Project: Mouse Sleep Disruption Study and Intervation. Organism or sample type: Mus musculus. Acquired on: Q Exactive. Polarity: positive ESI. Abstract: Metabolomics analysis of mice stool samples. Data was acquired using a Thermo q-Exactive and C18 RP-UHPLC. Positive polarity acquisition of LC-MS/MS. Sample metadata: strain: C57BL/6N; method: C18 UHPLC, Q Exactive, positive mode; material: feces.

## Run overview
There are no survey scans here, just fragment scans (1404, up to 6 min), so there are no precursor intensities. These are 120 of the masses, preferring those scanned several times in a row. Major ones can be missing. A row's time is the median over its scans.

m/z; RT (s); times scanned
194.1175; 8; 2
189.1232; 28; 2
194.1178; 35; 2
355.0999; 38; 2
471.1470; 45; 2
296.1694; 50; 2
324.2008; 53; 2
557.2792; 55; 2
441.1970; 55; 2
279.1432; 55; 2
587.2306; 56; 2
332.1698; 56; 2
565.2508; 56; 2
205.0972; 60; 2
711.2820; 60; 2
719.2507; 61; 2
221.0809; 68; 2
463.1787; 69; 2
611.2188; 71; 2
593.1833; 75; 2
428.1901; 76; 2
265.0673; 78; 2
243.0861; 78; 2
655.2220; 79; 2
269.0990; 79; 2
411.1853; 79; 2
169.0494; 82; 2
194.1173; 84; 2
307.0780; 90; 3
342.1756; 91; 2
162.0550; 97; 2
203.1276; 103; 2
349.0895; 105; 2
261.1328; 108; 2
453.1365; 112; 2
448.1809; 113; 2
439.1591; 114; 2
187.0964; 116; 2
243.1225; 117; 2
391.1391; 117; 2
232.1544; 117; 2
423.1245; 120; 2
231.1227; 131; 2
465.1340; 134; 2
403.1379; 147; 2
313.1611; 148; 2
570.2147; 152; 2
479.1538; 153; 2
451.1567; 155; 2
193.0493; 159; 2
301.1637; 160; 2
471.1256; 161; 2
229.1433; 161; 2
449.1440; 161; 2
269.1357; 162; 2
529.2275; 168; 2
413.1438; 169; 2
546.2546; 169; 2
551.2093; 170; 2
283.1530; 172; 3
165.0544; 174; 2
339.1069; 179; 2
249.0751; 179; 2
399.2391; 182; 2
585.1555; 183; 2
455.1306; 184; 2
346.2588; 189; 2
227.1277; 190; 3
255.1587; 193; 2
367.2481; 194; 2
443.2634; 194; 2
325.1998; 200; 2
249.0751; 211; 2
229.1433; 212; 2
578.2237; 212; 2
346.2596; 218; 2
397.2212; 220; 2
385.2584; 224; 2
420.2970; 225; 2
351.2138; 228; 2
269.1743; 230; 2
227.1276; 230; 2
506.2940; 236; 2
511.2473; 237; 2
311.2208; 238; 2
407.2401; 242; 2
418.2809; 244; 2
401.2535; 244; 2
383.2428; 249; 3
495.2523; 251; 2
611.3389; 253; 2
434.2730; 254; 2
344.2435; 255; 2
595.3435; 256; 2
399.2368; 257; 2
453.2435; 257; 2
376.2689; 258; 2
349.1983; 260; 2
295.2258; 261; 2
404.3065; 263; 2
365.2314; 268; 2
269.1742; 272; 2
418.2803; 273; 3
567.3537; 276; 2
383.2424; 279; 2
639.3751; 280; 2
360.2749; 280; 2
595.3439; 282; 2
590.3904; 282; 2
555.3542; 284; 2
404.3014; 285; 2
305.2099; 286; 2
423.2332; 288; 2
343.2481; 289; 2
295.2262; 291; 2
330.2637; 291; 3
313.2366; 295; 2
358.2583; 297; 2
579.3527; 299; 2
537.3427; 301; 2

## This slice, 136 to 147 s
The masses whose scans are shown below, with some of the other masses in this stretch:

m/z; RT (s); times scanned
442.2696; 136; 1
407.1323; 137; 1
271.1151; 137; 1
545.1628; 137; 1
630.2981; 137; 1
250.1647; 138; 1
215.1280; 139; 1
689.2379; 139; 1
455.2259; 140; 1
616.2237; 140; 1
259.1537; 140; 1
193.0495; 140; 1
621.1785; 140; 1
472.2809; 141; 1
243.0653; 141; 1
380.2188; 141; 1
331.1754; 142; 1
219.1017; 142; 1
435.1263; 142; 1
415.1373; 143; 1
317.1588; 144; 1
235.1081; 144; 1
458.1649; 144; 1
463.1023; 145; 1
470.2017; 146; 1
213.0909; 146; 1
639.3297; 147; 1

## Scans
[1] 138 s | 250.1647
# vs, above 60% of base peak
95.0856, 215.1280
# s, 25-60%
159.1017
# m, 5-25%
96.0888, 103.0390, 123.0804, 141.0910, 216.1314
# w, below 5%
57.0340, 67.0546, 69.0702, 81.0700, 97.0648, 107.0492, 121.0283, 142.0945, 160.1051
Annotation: A weak lead: MG 8:1;O, C11H20O5, [M+NH4]+. Estimated probability 0.54.
Peak assignments: m/z 215.1280 C11H19O4+ (H2O + NH3 lost); m/z 159.1017 C8H15O3+ (C3H9NO2 lost); m/z 141.0910 C8H13O2+; m/z 123.0804 C8H11O+; m/z 107.0492 C7H7O+; m/z 103.0390 C4H7O3+; m/z 95.0856 C7H11+

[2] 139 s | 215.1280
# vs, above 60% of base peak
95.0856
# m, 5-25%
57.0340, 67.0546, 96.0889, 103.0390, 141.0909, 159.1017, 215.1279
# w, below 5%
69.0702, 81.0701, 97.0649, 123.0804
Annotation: Appears at about the same time as scan 1, and together they fit one molecule, C11H20O5, as [M+NH4]+ there and [M+H-H2O]+ here. That would make the ion C11H19O4+.
Peak assignments: m/z 215.1279 C11H19O4+ precursor; m/z 159.1017 C8H15O3+ (C3H4O lost); m/z 141.0909 C8H13O2+ (C3H6O2 lost); m/z 123.0804 C8H11O+ (C3H8O3 lost); m/z 103.0390 C4H7O3+; m/z 95.0856 C7H11+; m/z 67.0546 C5H7+; m/z 57.0340 C3H5O+

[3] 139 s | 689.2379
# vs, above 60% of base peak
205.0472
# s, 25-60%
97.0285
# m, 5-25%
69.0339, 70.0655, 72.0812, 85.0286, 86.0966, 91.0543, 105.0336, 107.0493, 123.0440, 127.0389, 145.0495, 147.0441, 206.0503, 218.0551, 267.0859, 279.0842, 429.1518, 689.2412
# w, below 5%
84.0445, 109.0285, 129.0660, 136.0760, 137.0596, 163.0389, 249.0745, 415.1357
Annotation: Precursor ion composition C22H46N2O20P+; no structure assigned.
Peak assignments: m/z 689.2412 C22H46N2O20P+ precursor; m/z 429.1518 C16H30O11P+; m/z 415.1357 C15H28O11P+; m/z 279.0842 C7H20O9P+; m/z 267.0859 C13H15O6+; m/z 205.0472 C4H14O7P+; m/z 147.0441 C9H7O2+; m/z 145.0495 C6H9O4+; m/z 129.0660 C5H9N2O2+; m/z 127.0389 C6H7O3+; m/z 123.0440 C7H7O2+; m/z 107.0493 C7H7O+; m/z 105.0336 C7H5O+; m/z 97.0285 C5H5O2+; m/z 91.0543 C7H7+; m/z 86.0966 C5H12N+; m/z 85.0286 C4H5O2+; m/z 84.0445 C4H6NO+; m/z 72.0812 C4H10N+; m/z 70.0655 C4H8N+; m/z 69.0339 C4H5O+

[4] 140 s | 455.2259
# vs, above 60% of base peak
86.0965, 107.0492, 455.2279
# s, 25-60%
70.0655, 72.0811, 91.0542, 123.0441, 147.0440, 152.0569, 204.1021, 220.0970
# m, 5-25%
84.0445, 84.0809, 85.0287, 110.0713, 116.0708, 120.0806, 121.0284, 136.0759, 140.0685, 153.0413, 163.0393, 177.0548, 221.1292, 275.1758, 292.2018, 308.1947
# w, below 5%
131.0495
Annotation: By mass alone: 136.0759 C8H10NO+, 120.0806 C8H10N+, 116.0708 C5H10NO2+, 91.0542 C7H7+, 86.0965 C5H12N+, 85.0287 C4H5O2+, 84.0809 C5H10N+, 84.0445 C4H6NO+, 72.0811 C4H10N+, 70.0655 C4H8N+. Possible markers: 120.0806 (phenylalanine immonium), 91.0542 (benzyl or tropylium), 86.0965 (leucine or isoleucine immonium). Formula: undetermined. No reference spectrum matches.

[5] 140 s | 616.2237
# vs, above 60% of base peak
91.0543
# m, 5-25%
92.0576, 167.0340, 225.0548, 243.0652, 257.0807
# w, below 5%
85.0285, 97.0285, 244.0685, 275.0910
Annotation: Ion C27H38NO15+, likely [M+NH4]+ of C27H34O15; structure open. Estimated probability 0.99. Class: Organooxygen compounds.
Peak assignments: m/z 257.0807 C15H13O4+; m/z 243.0652 C14H11O4+; m/z 225.0548 C14H9O3+; m/z 167.0340 C8H7O4+; m/z 91.0543 C7H7+

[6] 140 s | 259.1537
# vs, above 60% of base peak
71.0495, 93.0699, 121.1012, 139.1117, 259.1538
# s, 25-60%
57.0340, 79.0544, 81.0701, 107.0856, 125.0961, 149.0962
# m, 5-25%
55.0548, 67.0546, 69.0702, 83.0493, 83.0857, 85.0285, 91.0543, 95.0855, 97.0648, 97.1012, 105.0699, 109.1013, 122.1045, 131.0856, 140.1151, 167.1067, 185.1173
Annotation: Best ion formula, uncertain: C13H23O5+. Estimated probability 0.84.
Peak assignments: m/z 259.1538 C13H23O5+ precursor; m/z 185.1173 C10H17O3+ (C3H6O2 lost); m/z 167.1067 C10H15O2+ (C3H8O3 lost); m/z 149.0962 C10H13O+; m/z 139.1117 C9H15O+; m/z 131.0856 C10H11+; m/z 125.0961 C8H13O+; m/z 121.1012 C9H13+; m/z 109.1013 C8H13+; m/z 107.0856 C8H11+; m/z 105.0699 C8H9+; m/z 97.1012 C7H13+; m/z 97.0648 C6H9O+; m/z 95.0855 C7H11+; m/z 93.0699 C7H9+; m/z 91.0543 C7H7+; m/z 85.0285 C4H5O2+; m/z 83.0857 C6H11+; m/z 83.0493 C5H7O+; m/z 81.0701 C6H9+; m/z 79.0544 C6H7+; m/z 71.0495 C4H7O+; m/z 69.0702 C5H9+; m/z 67.0546 C5H7+; m/z 57.0340 C3H5O+; m/z 55.0548 C4H7+

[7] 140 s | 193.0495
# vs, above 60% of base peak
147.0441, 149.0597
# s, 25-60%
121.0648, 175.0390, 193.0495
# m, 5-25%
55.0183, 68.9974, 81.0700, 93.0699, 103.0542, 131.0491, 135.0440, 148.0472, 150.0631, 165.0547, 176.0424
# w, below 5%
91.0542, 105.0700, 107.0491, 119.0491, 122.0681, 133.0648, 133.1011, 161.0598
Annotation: Best ion formula, uncertain: C10H9O4+. The call may need more than this one scan. Estimated probability 0.82.
Peak assignments: m/z 193.0495 C10H9O4+ precursor; m/z 175.0390 C10H7O3+ (H2O lost); m/z 165.0547 C9H9O3+ (CO lost); m/z 149.0597 C9H9O2+ (CO2 lost); m/z 147.0441 C9H7O2+ (CH2O2 lost); m/z 135.0440 C8H7O2+ (C2H2O2 lost); m/z 131.0491 C9H7O+ (CH2O3 lost); m/z 121.0648 C8H9O+ (C2O3 lost); m/z 119.0491 C8H7O+ (C2H2O3 lost); m/z 103.0542 C8H7+ (C2H2O4 lost); m/z 93.0699 C7H9+ (C3O4 lost); m/z 91.0542 C7H7+; m/z 68.9974 C3HO2+; m/z 55.0183 C3H3O+

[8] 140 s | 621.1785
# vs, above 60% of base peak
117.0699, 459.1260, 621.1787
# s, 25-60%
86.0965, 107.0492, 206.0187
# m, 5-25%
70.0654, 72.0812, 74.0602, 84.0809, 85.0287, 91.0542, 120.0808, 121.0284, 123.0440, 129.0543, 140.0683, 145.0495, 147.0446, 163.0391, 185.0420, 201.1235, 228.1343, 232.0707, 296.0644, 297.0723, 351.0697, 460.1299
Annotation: Appears at about the same time as scan 5, and the two masses fit one molecule, C27H34O15, as [M+NH4]+ there and [M+Na]+ here. Going by this scan only: Precursor loses C6H10O5 to 459.1260, C12H20O10 to 297.0723. By mass alone: 120.0808 C8H10N+, 117.0699 C9H9+, 91.0542 C7H7+, 86.0965 C5H12N+, 85.0287 C4H5O2+, 84.0809 C5H10N+, 74.0602 C3H8NO+, 72.0812 C4H10N+, 70.0654 C4H8N+. Possible markers: 91.0542 (benzyl or tropylium), 86.0965 (leucine or isoleucine immonium), 70.0654 (proline immonium). Formula: undetermined. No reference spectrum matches.

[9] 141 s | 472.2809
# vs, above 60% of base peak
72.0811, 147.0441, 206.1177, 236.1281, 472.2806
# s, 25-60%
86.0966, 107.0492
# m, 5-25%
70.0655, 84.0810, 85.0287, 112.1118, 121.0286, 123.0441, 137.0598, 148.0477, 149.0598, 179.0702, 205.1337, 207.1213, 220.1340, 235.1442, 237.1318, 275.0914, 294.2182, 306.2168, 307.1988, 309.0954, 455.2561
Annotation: Ion C26H38N3O5+, likely [M+H]+ of C26H37N3O5; structure open. Estimated probability 0.92. Class: Phenols.
Ranked candidates for C26H37N3O5 [M+H]+: COc1cc(CCC(=O)NCCCN(CCCCN)C(=O)CCc2ccc(O)cc2)ccc1O (in silico) 0.12; COc1cc(CCC(=O)N(CCCCN)CCCNC(=O)CCc2ccc(O)cc2)ccc1O (in silico) 0.05; none of these 0.83
Peak assignments: m/z 472.2806 C26H38N3O5+ precursor; m/z 455.2561 C26H35N2O5+ (NH3 lost); m/z 306.2168 C17H28N3O2+; m/z 294.2182 C16H28N3O2+; m/z 275.0914 C15H15O5+; m/z 236.1281 C13H18NO3+; m/z 235.1442 C13H19N2O2+; m/z 220.1340 C13H18NO2+; m/z 206.1177 C12H16NO2+; m/z 205.1337 C12H17N2O+; m/z 179.0702 C10H11O3+; m/z 149.0598 C9H9O2+; m/z 147.0441 C9H7O2+; m/z 137.0598 C8H9O2+; m/z 123.0441 C7H7O2+; m/z 121.0286 C7H5O2+; m/z 112.1118 C7H14N+; m/z 107.0492 C7H7O+; m/z 86.0966 C5H12N+; m/z 85.0287 C4H5O2+; m/z 84.0810 C5H10N+; m/z 72.0811 C4H10N+; m/z 70.0655 C4H8N+

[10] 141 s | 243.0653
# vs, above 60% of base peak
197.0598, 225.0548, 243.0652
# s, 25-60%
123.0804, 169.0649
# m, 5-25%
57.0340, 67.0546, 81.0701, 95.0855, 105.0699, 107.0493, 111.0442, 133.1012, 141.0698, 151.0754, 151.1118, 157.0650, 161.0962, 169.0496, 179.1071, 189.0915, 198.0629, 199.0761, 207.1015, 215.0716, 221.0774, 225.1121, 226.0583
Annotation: Composition C14H11O4+; not identified further. Estimated probability 1.00.
Peak assignments: m/z 243.0652 C14H11O4+ precursor; m/z 225.0548 C14H9O3+ (H2O lost); m/z 199.0761 C13H11O2+ (CO2 lost); m/z 197.0598 C13H9O2+ (CH2O2 lost); m/z 169.0649 C12H9O+ (C2H2O3 lost); m/z 157.0650 C11H9O+ (C3H2O3 lost); m/z 141.0698 C11H9+; m/z 111.0442 C6H7O2+; m/z 107.0493 C7H7O+; m/z 57.0340 C3H5O+

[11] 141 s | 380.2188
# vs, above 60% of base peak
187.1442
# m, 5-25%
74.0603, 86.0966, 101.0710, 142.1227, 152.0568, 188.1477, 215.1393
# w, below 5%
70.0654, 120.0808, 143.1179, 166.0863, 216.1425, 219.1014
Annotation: Ion C19H30N3O5+, likely [M+H]+ of C19H29N3O5; structure open. Estimated probability 1.00. Class: Polypeptides.
Ranked candidates for C19H29N3O5 [M+H]+: Thr-Ile-Phe, CCC(C)C(NC(=O)C(N)C(C)O)C(=O)NC(Cc1ccccc1)C(=O)O 0.44; Thr-Leu-Phe, CC(C)CC(NC(=O)C(N)C(C)O)C(=O)NC(Cc1ccccc1)C(=O)O 0.07; none of these 0.49
Peak assignments: m/z 215.1393 C10H19N2O3+; m/z 187.1442 C9H19N2O2+; m/z 166.0863 C9H12NO2+; m/z 143.1179 C7H15N2O+; m/z 142.1227 C8H16NO+; m/z 120.0808 C8H10N+; m/z 101.0710 C4H9N2O+; m/z 86.0966 C5H12N+; m/z 74.0603 C3H8NO+

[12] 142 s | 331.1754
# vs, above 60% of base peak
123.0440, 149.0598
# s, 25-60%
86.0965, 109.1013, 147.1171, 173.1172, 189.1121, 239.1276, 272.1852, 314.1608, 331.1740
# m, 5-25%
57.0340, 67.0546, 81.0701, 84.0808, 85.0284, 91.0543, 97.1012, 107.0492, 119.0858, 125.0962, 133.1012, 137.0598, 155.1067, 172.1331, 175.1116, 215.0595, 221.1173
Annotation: By mass alone: 147.1171 C11H15+, 133.1012 C10H13+, 125.0962 C8H13O+, 119.0858 C9H11+, 109.1013 C8H13+, 107.0492 C7H7O+, 97.1012 C7H13+, 91.0543 C7H7+, 86.0965 C5H12N+, 85.0284 C4H5O2+, 84.0808 C5H10N+, 81.0701 C6H9+, 67.0546 C5H7+, 57.0340 C3H5O+. Possible markers: 91.0543 (benzyl or tropylium), 86.0965 (leucine or isoleucine immonium), 84.0808 (lysine or pipecolate immonium). Formula: undetermined. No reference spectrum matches.

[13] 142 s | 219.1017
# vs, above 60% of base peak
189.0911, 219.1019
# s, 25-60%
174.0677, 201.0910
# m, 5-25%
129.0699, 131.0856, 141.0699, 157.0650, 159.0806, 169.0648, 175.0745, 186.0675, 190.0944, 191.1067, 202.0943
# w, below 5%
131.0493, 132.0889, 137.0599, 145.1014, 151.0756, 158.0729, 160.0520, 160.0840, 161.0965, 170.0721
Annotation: Composition C13H15O3+; not identified further. Estimated probability 1.00.
Peak assignments: m/z 219.1019 C13H15O3+ precursor; m/z 201.0910 C13H13O2+ (H2O lost); m/z 191.1067 C12H15O2+ (CO lost); m/z 189.0911 C12H13O2+ (CH2O lost); m/z 175.0745 C11H11O2+ (C2H4O lost); m/z 174.0677 C11H10O2+•; m/z 169.0648 C12H9O+; m/z 159.0806 C11H11O+ (C2H4O2 lost); m/z 157.0650 C11H9O+ (C2H6O2 lost); m/z 141.0699 C11H9+ (C2H6O3 lost); m/z 131.0856 C10H11+ (C3H4O3 lost); m/z 129.0699 C10H9+ (C3H6O3 lost)

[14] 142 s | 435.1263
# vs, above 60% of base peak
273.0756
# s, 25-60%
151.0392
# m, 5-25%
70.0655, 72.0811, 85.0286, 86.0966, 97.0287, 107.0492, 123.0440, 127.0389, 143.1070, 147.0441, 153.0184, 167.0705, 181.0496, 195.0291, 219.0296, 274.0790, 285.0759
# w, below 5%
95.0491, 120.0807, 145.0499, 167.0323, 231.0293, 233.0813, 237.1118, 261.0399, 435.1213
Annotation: Precursor loses C6H10O5 to 273.0756. By mass alone: 143.1070 C8H15O2+, 97.0287 C5H5O2+, 86.0966 C5H12N+, 85.0286 C4H5O2+, 72.0811 C4H10N+, 70.0655 C4H8N+. Formula: undetermined. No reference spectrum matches.

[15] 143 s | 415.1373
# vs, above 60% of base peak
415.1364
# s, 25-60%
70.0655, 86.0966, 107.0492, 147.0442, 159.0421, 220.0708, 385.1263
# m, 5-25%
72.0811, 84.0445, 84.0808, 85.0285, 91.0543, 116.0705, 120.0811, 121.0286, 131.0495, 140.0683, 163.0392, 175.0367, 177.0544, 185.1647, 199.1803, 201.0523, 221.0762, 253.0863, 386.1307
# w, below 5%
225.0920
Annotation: Precursor loses CH2O to 385.1263, C6H10O5 to 253.0863. By mass alone: 120.0811 C8H10N+, 116.0705 C5H10NO2+, 91.0543 C7H7+, 86.0966 C5H12N+, 85.0285 C4H5O2+, 84.0808 C5H10N+, 84.0445 C4H6NO+, 72.0811 C4H10N+, 70.0655 C4H8N+. Possible markers: 86.0966 (leucine or isoleucine immonium), 84.0808 (lysine or pipecolate immonium), 70.0655 (proline immonium). Formula: undetermined. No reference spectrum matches.

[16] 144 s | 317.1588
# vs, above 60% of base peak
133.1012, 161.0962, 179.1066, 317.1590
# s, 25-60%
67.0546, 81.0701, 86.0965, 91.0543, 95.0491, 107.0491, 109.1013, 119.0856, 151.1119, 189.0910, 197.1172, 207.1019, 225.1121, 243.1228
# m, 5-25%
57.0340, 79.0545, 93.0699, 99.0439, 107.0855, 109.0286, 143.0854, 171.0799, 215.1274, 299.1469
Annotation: By mass alone: 151.1119 C10H15O+, 143.0854 C11H11+, 133.1012 C10H13+, 119.0856 C9H11+, 109.1013 C8H13+, 109.0286 C6H5O2+, 107.0855 C8H11+, 93.0699 C7H9+, 91.0543 C7H7+, 86.0965 C5H12N+, 81.0701 C6H9+, 79.0545 C6H7+, 67.0546 C5H7+, 57.0340 C3H5O+. Possible markers: 91.0543 (benzyl or tropylium), 86.0965 (leucine or isoleucine immonium). Formula: undetermined. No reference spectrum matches.

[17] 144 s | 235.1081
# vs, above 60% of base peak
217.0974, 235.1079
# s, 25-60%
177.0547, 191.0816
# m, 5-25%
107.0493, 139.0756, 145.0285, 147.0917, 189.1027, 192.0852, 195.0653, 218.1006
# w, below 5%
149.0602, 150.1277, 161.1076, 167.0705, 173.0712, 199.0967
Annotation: Tentatively 4-(2-hydroxyethyl)-6,7-dimethyl-1H-quinoxaline-2,3-dione, Cc1cc2[nH]c(=O)c(=O)n(CCO)c2cc1C (C12H14N2O3, [M+H]+). Estimated probability 0.59.
Ranked candidates for C12H14N2O3 [M+H]+: 4-(2-hydroxyethyl)-6,7-dimethyl-1H-quinoxaline-2,3-dione, Cc1cc2[nH]c(=O)c(=O)n(CCO)c2cc1C 0.59; 6-methyl-4-morpholin-4-yl-1H-furo[3,4-c]pyridin-3-one, Cc1cc2c(c(N3CCOCC3)n1)C(=O)OC2 0.06; none of these 0.35
Peak assignments: m/z 235.1079 C12H15N2O3+ precursor; m/z 217.0974 C12H13N2O2+ (H2O lost); m/z 191.0816 C10H11N2O2+ (C2H4O lost); m/z 189.1027 C11H13N2O+ (CH2O2 lost); m/z 177.0547 C10H9O3+ (C2H6N2 lost); m/z 167.0705 C9H11O3+ (C3H4N2 lost); m/z 161.1076 C10H13N2+ (C2H2O3 lost); m/z 147.0917 C9H11N2+ (C3H4O3 lost); m/z 145.0285 C9H5O2+ (C3H10N2O lost); m/z 139.0756 C8H11O2+ (C4H4N2O lost); m/z 107.0493 C7H7O+

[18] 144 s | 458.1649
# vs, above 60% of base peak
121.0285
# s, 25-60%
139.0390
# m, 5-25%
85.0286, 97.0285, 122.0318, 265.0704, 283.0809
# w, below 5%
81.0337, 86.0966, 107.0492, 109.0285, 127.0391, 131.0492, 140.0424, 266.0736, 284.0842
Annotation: Ion C20H28NO11+, likely [M+NH4]+ of C20H24O11; structure open. Estimated probability 0.97.
Peak assignments: m/z 283.0809 C13H15O7+; m/z 265.0704 C13H13O6+; m/z 139.0390 C7H7O3+; m/z 131.0492 C9H7O+; m/z 127.0391 C6H7O3+; m/z 121.0285 C7H5O2+; m/z 109.0285 C6H5O2+; m/z 97.0285 C5H5O2+; m/z 85.0286 C4H5O2+; m/z 81.0337 C5H5O+

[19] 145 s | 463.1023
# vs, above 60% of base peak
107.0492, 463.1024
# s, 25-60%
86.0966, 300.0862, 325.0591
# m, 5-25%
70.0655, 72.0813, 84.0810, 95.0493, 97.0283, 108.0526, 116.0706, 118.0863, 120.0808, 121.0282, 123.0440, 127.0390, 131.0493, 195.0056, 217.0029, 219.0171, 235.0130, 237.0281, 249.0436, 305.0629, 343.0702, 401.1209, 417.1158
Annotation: By mass alone: 120.0808 C8H10N+, 118.0863 C5H12NO2+, 116.0706 C5H10NO2+, 95.0493 C6H7O+, 86.0966 C5H12N+, 84.0810 C5H10N+, 72.0813 C4H10N+, 70.0655 C4H8N+. Possible markers: 86.0966 (leucine or isoleucine immonium), 70.0655 (proline immonium). Formula: undetermined. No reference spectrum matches.

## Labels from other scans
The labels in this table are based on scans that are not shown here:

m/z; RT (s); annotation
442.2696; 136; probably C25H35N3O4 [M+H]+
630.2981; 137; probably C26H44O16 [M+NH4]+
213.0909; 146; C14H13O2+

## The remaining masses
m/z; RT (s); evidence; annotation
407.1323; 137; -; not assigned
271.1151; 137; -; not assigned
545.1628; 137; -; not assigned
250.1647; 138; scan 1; tentatively MG 8:1;O, C11H20O5 [M+NH4]+
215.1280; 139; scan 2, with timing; probably [M+H-H2O]+ of the molecule that gives 250.1647 (tentatively MG 8:1;O)
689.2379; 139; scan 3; C22H46N2O20P+
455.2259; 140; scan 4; not assigned
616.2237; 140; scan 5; probably C27H34O15 [M+NH4]+
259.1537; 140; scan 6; tentatively C13H23O5+
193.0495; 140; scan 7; tentatively C10H9O4+
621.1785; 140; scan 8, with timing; probably [M+Na]+ of the molecule that gives 616.2237 (C27H34O15)
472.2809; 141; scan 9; probably C26H37N3O5 [M+H]+
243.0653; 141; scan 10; C14H11O4+
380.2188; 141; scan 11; probably C19H29N3O5 [M+H]+
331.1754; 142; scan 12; not assigned
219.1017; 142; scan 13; C13H15O3+
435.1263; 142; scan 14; not assigned
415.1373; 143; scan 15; not assigned
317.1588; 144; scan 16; not assigned
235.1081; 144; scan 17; tentatively 4-(2-hydroxyethyl)-6,7-dimethyl-1H-quinoxaline-2,3-dione, C12H14N2O3 [M+H]+
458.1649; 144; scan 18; probably C20H24O11 [M+NH4]+
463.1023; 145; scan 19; not assigned
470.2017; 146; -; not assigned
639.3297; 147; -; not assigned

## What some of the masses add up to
- At 138 s, 2 masses probably come from one molecule, tentatively MG 8:1;O (C11H20O5): 250.1647 [M+NH4]+ and 215.1280 [M+H-H2O]+.
- At 140 s, 2 masses probably come from one molecule, C27H34O15: 616.2237 [M+NH4]+ and 621.1785 [M+Na]+.